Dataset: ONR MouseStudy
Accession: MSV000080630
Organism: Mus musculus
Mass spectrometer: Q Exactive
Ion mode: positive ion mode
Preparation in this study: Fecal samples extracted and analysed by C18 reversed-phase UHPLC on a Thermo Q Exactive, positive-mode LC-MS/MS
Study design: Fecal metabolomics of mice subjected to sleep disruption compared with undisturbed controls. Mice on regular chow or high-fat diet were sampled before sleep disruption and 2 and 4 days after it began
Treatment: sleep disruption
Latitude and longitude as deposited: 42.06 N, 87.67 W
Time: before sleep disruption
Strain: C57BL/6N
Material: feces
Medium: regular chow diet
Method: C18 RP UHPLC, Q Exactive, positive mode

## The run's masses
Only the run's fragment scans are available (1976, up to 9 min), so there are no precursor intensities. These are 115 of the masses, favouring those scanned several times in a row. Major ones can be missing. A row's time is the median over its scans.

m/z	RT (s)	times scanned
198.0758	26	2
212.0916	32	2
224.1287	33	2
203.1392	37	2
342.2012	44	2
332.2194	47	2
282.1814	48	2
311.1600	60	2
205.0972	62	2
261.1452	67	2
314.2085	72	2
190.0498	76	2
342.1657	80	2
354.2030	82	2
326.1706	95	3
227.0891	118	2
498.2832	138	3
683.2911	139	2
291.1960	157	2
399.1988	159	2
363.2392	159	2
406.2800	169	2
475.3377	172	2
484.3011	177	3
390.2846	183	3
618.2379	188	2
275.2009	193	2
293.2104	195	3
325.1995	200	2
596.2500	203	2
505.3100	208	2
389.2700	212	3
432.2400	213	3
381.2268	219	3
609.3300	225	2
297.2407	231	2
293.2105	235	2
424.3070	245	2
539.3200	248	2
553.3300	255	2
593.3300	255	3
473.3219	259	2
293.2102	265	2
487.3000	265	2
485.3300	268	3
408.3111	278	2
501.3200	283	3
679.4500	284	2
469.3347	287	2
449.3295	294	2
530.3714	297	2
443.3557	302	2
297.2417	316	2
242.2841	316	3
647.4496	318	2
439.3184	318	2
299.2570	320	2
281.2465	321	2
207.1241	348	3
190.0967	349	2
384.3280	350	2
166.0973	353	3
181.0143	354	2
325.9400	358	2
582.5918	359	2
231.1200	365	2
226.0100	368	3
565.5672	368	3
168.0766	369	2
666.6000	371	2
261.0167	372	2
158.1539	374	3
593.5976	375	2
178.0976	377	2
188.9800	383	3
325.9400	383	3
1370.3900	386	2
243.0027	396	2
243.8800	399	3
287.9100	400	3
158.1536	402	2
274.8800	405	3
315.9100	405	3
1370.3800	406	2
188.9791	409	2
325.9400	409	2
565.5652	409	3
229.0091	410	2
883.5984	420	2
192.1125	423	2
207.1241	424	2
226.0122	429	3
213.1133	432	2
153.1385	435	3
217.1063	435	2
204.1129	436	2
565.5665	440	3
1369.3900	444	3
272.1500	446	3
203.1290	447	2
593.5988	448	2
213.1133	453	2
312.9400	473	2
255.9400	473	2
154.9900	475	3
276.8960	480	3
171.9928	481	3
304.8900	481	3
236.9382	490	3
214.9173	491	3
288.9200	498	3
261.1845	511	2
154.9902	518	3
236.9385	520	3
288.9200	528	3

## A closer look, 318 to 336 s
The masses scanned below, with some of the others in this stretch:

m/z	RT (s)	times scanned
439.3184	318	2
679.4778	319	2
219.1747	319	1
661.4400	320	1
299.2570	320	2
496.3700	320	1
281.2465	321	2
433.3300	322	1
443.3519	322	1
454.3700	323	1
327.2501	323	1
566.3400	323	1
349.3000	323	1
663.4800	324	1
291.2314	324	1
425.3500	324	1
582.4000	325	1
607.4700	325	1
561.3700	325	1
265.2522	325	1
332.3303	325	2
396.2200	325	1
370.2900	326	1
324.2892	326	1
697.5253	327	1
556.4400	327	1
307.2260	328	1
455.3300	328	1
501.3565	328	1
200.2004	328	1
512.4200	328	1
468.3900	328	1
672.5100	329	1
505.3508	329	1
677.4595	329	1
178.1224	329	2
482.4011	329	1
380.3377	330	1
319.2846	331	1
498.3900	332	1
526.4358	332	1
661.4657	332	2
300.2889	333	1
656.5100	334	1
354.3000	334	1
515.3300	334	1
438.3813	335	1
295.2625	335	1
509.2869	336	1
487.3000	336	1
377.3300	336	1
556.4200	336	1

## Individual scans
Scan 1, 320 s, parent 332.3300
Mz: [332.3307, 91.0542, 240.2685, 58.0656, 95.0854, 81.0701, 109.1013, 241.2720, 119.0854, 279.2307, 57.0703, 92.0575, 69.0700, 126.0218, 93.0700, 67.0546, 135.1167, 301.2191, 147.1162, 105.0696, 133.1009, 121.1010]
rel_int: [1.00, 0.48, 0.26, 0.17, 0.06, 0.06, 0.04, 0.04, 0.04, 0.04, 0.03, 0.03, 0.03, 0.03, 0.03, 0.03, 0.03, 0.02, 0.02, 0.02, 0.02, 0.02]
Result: Fragment formulas: 240.2685 C16H34N+, 91.0542 C7H7+, 58.0656 C3H8N+. Likely Benzyl-dimethyl-tetradecylammonium, CCCCCCCCCCCCCC[N+](C)(C)Cc1ccccc1 or a close isomer (C23H42N, [M]+). Confidence 0.90. Likely class: Benzene and substituted derivatives.

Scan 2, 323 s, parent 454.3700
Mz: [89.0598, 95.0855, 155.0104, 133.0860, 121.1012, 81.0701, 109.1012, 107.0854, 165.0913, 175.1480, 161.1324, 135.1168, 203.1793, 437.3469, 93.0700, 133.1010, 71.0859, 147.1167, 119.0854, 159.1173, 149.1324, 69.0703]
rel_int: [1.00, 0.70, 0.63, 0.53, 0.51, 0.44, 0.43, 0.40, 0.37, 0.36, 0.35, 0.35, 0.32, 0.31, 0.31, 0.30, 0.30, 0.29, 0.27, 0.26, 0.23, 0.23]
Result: Tentatively CCCCCCCCCCCOCCOCCOCCOCCOCCOCCO or a related isomer (C23H48O7, [M+NH4]+). Confidence 0.50. Likely class: Organooxygen compounds. A better scan would help confirm this.

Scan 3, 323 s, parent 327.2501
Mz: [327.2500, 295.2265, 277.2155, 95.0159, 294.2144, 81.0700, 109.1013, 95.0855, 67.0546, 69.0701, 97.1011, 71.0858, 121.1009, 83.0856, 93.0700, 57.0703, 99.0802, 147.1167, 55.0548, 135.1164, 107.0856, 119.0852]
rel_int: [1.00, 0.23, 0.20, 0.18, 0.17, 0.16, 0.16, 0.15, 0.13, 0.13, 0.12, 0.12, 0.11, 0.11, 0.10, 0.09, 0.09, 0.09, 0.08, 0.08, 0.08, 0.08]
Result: Small ions: 109.1013 C8H13+, 95.0855 C7H11+, 81.0700 C6H9+, 69.0701 C5H9+, 67.0546 C5H7+. No confident formula. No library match.

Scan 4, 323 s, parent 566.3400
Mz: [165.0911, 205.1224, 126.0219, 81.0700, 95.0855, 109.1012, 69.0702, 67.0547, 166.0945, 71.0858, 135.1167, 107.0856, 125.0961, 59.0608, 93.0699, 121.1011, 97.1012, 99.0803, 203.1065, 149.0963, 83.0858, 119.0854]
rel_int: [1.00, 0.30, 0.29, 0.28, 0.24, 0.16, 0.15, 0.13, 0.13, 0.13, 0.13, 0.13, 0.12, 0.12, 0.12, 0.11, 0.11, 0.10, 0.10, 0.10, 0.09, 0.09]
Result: Small ions: 109.1012 C8H13+, 95.0855 C7H11+, 81.0700 C6H9+, 69.0702 C5H9+, 67.0547 C5H7+. No confident formula. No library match.

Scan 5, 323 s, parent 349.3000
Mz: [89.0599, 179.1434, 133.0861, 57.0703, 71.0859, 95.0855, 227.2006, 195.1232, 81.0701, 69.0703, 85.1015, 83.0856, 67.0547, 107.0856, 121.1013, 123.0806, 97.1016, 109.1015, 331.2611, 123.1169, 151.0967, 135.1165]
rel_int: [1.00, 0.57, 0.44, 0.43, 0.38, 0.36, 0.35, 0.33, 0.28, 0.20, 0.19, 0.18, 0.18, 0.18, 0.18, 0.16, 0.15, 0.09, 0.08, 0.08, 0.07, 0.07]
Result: Small ions: 95.0855 C7H11+, 89.0599 C4H9O2+, 81.0701 C6H9+, 71.0859 C5H11+, 57.0703 C4H9+. Possible markers: 89.0599 (polyethylene glycol unit). No confident formula. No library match.

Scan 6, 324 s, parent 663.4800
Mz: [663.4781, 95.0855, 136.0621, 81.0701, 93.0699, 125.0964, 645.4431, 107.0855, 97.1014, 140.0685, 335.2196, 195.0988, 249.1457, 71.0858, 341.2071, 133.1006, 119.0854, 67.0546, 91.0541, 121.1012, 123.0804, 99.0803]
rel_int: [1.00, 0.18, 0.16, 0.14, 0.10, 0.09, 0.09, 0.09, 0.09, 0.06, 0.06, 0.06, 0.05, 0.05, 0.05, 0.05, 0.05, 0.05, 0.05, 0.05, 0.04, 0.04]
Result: Small ions: 107.0855 C8H11+, 97.1014 C7H13+, 95.0855 C7H11+, 93.0699 C7H9+, 81.0701 C6H9+. No confident formula. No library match.

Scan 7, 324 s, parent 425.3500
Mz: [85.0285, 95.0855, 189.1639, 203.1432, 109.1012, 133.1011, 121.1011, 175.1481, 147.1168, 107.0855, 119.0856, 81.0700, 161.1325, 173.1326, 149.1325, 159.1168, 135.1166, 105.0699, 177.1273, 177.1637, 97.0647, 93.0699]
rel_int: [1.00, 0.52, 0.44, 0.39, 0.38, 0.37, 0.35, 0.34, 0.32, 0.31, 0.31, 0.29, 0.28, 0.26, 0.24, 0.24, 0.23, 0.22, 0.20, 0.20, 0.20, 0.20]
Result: Small ions: 147.1168 C11H15+, 109.1012 C8H13+, 107.0855 C8H11+, 95.0855 C7H11+, 85.0285 C4H5O2+. No confident formula. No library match.

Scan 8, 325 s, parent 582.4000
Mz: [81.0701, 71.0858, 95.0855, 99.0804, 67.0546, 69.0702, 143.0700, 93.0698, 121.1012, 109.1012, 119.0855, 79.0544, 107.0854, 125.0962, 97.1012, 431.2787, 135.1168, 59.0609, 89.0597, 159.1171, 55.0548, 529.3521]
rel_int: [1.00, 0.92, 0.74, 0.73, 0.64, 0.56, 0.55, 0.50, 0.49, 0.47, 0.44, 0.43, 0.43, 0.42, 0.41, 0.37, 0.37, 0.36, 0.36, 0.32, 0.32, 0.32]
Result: Small ions: 95.0855 C7H11+, 81.0701 C6H9+, 71.0858 C5H11+, 69.0702 C5H9+, 67.0546 C5H7+. Formula candidates: C32H56NO8+ 0.52. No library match.

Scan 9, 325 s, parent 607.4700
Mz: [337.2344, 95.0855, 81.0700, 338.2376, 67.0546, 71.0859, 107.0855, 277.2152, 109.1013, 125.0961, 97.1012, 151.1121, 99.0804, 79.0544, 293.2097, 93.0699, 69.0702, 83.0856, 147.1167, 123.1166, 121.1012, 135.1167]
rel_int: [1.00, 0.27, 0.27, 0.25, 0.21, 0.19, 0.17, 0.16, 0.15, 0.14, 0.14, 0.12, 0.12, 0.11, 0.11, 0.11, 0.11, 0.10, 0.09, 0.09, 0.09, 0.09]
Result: Small ions: 107.0855 C8H11+, 95.0855 C7H11+, 81.0700 C6H9+, 71.0859 C5H11+, 67.0546 C5H7+. Formula candidates: C32H67N2O6S+ 0.16; C35H63N2O6+ 0.09. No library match.

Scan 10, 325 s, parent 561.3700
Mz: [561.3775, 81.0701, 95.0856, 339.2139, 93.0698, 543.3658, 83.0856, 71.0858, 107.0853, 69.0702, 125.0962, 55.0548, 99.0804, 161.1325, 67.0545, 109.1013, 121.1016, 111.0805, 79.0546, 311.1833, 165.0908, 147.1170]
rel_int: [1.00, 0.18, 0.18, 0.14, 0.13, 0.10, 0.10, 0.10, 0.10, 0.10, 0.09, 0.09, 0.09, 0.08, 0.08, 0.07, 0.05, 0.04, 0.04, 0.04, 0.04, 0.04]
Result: Small ions: 95.0856 C7H11+, 93.0698 C7H9+, 83.0856 C6H11+, 81.0701 C6H9+, 71.0858 C5H11+. No confident formula. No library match.

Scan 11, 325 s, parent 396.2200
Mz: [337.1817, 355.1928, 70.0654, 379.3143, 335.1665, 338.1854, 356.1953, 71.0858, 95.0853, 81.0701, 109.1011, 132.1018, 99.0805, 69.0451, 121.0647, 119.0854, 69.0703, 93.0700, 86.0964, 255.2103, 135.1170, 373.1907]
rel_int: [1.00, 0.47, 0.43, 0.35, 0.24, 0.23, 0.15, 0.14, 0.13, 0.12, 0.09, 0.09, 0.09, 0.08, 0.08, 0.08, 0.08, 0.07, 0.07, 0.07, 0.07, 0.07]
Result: Small ions: 109.1011 C8H13+, 95.0853 C7H11+, 81.0701 C6H9+, 71.0858 C5H11+, 70.0654 C4H8N+. Possible markers: 70.0654 (proline immonium). Formula candidates: C21H34NO4S+ 0.47. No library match.

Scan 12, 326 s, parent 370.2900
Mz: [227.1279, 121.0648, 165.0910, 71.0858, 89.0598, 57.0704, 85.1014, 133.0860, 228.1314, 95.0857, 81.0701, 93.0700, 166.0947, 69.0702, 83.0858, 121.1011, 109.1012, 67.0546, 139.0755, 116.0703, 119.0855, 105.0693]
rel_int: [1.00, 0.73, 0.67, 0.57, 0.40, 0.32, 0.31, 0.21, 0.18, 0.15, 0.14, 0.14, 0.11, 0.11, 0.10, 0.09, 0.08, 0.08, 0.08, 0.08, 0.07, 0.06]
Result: Small ions: 95.0857 C7H11+, 89.0598 C4H9O2+, 85.1014 C6H13+, 71.0858 C5H11+, 57.0704 C4H9+. Possible markers: 89.0598 (polyethylene glycol unit). No confident formula. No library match.

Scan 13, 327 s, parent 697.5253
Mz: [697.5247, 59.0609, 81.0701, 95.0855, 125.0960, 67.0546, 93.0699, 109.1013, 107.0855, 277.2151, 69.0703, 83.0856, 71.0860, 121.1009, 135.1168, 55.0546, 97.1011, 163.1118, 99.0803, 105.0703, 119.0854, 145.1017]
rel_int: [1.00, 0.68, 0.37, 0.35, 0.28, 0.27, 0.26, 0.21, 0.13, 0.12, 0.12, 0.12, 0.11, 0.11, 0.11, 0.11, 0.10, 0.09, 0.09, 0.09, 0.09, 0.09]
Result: Small ions: 95.0855 C7H11+, 93.0699 C7H9+, 81.0701 C6H9+, 67.0546 C5H7+, 59.0609 C2H7N2+. No confident formula. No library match.

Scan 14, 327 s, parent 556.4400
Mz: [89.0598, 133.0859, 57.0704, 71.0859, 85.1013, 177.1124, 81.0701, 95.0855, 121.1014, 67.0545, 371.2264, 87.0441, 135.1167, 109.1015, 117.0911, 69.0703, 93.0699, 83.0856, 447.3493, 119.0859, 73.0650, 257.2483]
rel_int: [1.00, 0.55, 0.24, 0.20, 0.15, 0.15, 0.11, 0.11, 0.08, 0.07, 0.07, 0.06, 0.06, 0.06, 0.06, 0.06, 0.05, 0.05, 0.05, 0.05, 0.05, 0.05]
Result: Likely Octaethylene glycol monododecyl ether, CCCCCCCCCCCCOCCOCCOCCOCCOCCOCCOCCOCCO or a close isomer (C28H58O9, [M+NH4]+). Confidence 0.71. Likely class: Organooxygen compounds.

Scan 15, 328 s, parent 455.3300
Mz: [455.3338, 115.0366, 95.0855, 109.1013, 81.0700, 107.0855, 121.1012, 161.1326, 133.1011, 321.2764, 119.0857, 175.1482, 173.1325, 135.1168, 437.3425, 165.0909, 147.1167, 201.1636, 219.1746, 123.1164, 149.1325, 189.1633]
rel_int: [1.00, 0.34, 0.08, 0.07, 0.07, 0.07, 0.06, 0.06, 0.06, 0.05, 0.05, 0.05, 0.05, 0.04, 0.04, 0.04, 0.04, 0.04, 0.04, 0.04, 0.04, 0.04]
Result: Small ions: 161.1326 C12H17+, 109.1013 C8H13+, 107.0855 C8H11+, 95.0855 C7H11+, 81.0700 C6H9+. No confident formula. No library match.

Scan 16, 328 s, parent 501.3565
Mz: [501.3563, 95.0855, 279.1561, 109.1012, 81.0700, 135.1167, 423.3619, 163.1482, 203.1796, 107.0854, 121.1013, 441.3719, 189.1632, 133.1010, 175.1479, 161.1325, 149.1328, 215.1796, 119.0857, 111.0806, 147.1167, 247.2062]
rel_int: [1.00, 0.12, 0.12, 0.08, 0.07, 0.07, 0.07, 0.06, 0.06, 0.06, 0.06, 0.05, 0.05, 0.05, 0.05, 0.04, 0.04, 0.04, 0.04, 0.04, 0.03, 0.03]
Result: Tentative composition C31H49O5+. Confidence 0.87.

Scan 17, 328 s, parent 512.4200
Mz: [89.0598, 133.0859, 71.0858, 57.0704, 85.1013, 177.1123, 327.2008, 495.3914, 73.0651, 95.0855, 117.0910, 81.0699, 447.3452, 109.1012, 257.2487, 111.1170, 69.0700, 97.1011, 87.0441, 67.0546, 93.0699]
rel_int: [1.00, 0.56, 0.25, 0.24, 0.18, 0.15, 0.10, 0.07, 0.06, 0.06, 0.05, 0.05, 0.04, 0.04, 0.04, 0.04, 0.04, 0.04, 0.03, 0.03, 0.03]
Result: Assigned product ions: 89.0598 C4H9O2+, 71.0858 C5H11+. Tentatively Dodecylheptaglycol, CCCCCCCCCCCCOCCOCCOCCOCCOCCOCCOCCO or a related isomer (C26H54O8, [M+NH4]+). Confidence 0.53. Likely class: Organooxygen compounds.

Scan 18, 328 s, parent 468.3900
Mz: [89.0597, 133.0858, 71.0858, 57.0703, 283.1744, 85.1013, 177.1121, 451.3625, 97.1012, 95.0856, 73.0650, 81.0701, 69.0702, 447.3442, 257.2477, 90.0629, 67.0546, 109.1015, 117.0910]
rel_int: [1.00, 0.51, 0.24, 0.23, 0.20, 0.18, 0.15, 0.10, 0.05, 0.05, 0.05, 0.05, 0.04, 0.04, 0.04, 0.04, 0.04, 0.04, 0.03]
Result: Tentatively Hexaethylene glycol monododecyl ether, CCCCCCCCCCCCOCCOCCOCCOCCOCCOCCO or a related isomer (C24H50O7, [M+NH4]+). Confidence 0.56.

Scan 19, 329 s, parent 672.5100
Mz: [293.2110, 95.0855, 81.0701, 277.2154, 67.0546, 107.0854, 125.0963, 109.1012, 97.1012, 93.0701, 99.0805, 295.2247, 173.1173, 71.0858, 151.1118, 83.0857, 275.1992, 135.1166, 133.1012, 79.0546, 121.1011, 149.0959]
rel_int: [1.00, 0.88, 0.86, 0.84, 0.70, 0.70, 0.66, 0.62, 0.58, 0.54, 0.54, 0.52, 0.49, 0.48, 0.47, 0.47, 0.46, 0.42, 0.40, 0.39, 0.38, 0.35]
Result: Small ions: 109.1012 C8H13+, 107.0854 C8H11+, 95.0855 C7H11+, 81.0701 C6H9+, 67.0546 C5H7+. Formula candidates: C41H71NO4P+ 0.16. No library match.

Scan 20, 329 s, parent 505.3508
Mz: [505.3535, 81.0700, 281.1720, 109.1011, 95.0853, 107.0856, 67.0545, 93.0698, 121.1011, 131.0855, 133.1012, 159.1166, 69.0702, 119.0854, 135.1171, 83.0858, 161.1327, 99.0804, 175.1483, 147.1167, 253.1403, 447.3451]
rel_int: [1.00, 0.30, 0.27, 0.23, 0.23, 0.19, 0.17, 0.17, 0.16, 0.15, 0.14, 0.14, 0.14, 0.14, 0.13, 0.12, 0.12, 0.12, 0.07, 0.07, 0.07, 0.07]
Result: Fragments: 281.1720 C14H26NaO4+, 109.1011 C8H13+, 95.0853 C7H11+, 81.0700 C6H9+. C28H50NaO6+; most likely C28H50O6 as [M+Na]+. No structure assigned. Confidence 0.77.

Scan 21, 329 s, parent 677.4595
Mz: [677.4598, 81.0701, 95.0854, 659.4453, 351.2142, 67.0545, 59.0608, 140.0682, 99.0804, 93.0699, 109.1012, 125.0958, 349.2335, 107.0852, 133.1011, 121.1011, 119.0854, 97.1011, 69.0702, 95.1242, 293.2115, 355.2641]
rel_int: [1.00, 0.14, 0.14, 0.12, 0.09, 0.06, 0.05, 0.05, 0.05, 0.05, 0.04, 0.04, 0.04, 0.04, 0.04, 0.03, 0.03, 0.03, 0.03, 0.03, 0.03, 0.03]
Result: Small ions: 95.0854 C7H11+, 93.0699 C7H9+, 81.0701 C6H9+, 67.0545 C5H7+, 59.0608 C2H7N2+. Formula candidates: C35H61N6O7+ 0.18; C34H65N2O11+ 0.15. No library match.

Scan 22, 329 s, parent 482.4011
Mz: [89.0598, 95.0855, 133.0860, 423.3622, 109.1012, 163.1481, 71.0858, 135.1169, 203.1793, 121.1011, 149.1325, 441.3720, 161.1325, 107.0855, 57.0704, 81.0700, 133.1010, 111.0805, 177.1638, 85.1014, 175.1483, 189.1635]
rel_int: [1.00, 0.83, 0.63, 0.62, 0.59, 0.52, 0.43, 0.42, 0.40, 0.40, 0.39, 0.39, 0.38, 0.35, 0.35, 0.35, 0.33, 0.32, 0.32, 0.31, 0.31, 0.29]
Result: Tentative composition C25H56NO7+. Confidence 0.87. Likely class: Organooxygen compounds. A better scan would help confirm this.

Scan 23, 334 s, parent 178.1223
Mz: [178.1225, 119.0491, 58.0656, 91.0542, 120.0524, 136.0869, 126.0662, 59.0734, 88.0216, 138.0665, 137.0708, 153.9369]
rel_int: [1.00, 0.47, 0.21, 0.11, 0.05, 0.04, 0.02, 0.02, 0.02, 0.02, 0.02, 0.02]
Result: Losses from the precursor: C3H9N to 119.0491. Ion formula C11H16NO+; adduct and structure open. A better scan would help confirm this. Confidence 0.98.
Possible structures for C11H16NO [M]+ (probability):
- (2-formylphenyl)methyl-trimethylazanium, C[N+](C)(C)Cc1ccccc1C=O 7%
- (3-formylphenyl)methyl-trimethylazanium, C[N+](C)(C)Cc1cccc(C=O)c1 4%
- other 89%

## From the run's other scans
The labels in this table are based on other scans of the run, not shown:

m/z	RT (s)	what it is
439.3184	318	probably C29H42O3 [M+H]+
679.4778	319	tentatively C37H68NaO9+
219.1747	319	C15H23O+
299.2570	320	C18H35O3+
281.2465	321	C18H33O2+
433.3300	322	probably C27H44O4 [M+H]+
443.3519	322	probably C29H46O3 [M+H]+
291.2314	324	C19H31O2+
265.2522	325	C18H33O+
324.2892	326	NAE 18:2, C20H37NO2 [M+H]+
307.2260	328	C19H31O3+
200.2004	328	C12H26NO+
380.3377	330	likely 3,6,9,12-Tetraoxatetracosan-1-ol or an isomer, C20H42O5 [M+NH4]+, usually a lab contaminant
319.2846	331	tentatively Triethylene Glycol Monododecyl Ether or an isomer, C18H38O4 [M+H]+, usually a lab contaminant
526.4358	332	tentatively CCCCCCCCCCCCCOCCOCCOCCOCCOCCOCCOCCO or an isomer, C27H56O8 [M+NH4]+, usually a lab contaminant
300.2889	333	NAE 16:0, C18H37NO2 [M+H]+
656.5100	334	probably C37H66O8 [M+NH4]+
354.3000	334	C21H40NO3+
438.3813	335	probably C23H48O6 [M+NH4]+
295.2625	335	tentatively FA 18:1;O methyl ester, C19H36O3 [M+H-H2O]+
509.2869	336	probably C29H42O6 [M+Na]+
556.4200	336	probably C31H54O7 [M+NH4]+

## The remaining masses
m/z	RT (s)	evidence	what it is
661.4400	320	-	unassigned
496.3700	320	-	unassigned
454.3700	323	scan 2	tentatively CCCCCCCCCCCOCCOCCOCCOCCOCCOCCO or an isomer, C23H48O7 [M+NH4]+, usually a lab contaminant
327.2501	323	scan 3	unassigned
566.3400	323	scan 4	unassigned
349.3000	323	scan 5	unassigned
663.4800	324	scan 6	unassigned
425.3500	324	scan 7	unassigned
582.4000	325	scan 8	unassigned
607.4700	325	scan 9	unassigned
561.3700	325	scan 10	unassigned
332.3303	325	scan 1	likely Benzyl-dimethyl-tetradecylammonium or an isomer, C23H42N [M]+, usually a lab contaminant
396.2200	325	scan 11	unassigned
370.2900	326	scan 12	unassigned
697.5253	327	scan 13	unassigned
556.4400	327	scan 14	likely Octaethylene glycol monododecyl ether or an isomer, C28H58O9 [M+NH4]+, usually a lab contaminant
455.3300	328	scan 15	unassigned
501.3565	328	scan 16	tentatively C31H49O5+
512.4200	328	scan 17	tentatively Dodecylheptaglycol or an isomer, C26H54O8 [M+NH4]+, usually a lab contaminant
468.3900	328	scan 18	tentatively Hexaethylene glycol monododecyl ether or an isomer, C24H50O7 [M+NH4]+, usually a lab contaminant
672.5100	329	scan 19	unassigned
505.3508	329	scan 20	probably C28H50O6 [M+Na]+
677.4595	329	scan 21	unassigned
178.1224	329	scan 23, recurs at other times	probably C11H16NO+ (perhaps background, or a peak's tail)
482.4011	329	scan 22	tentatively C25H56NO7+
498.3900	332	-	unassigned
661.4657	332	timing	probably [M+Na]+ of the molecule that gives 656.5100 (C37H66O8)
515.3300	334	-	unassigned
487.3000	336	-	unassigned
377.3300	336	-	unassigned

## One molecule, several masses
- At 334 s, 2 masses probably come from one molecule, C37H66O8: 656.5100 [M+NH4]+ and 661.4657 [M+Na]+.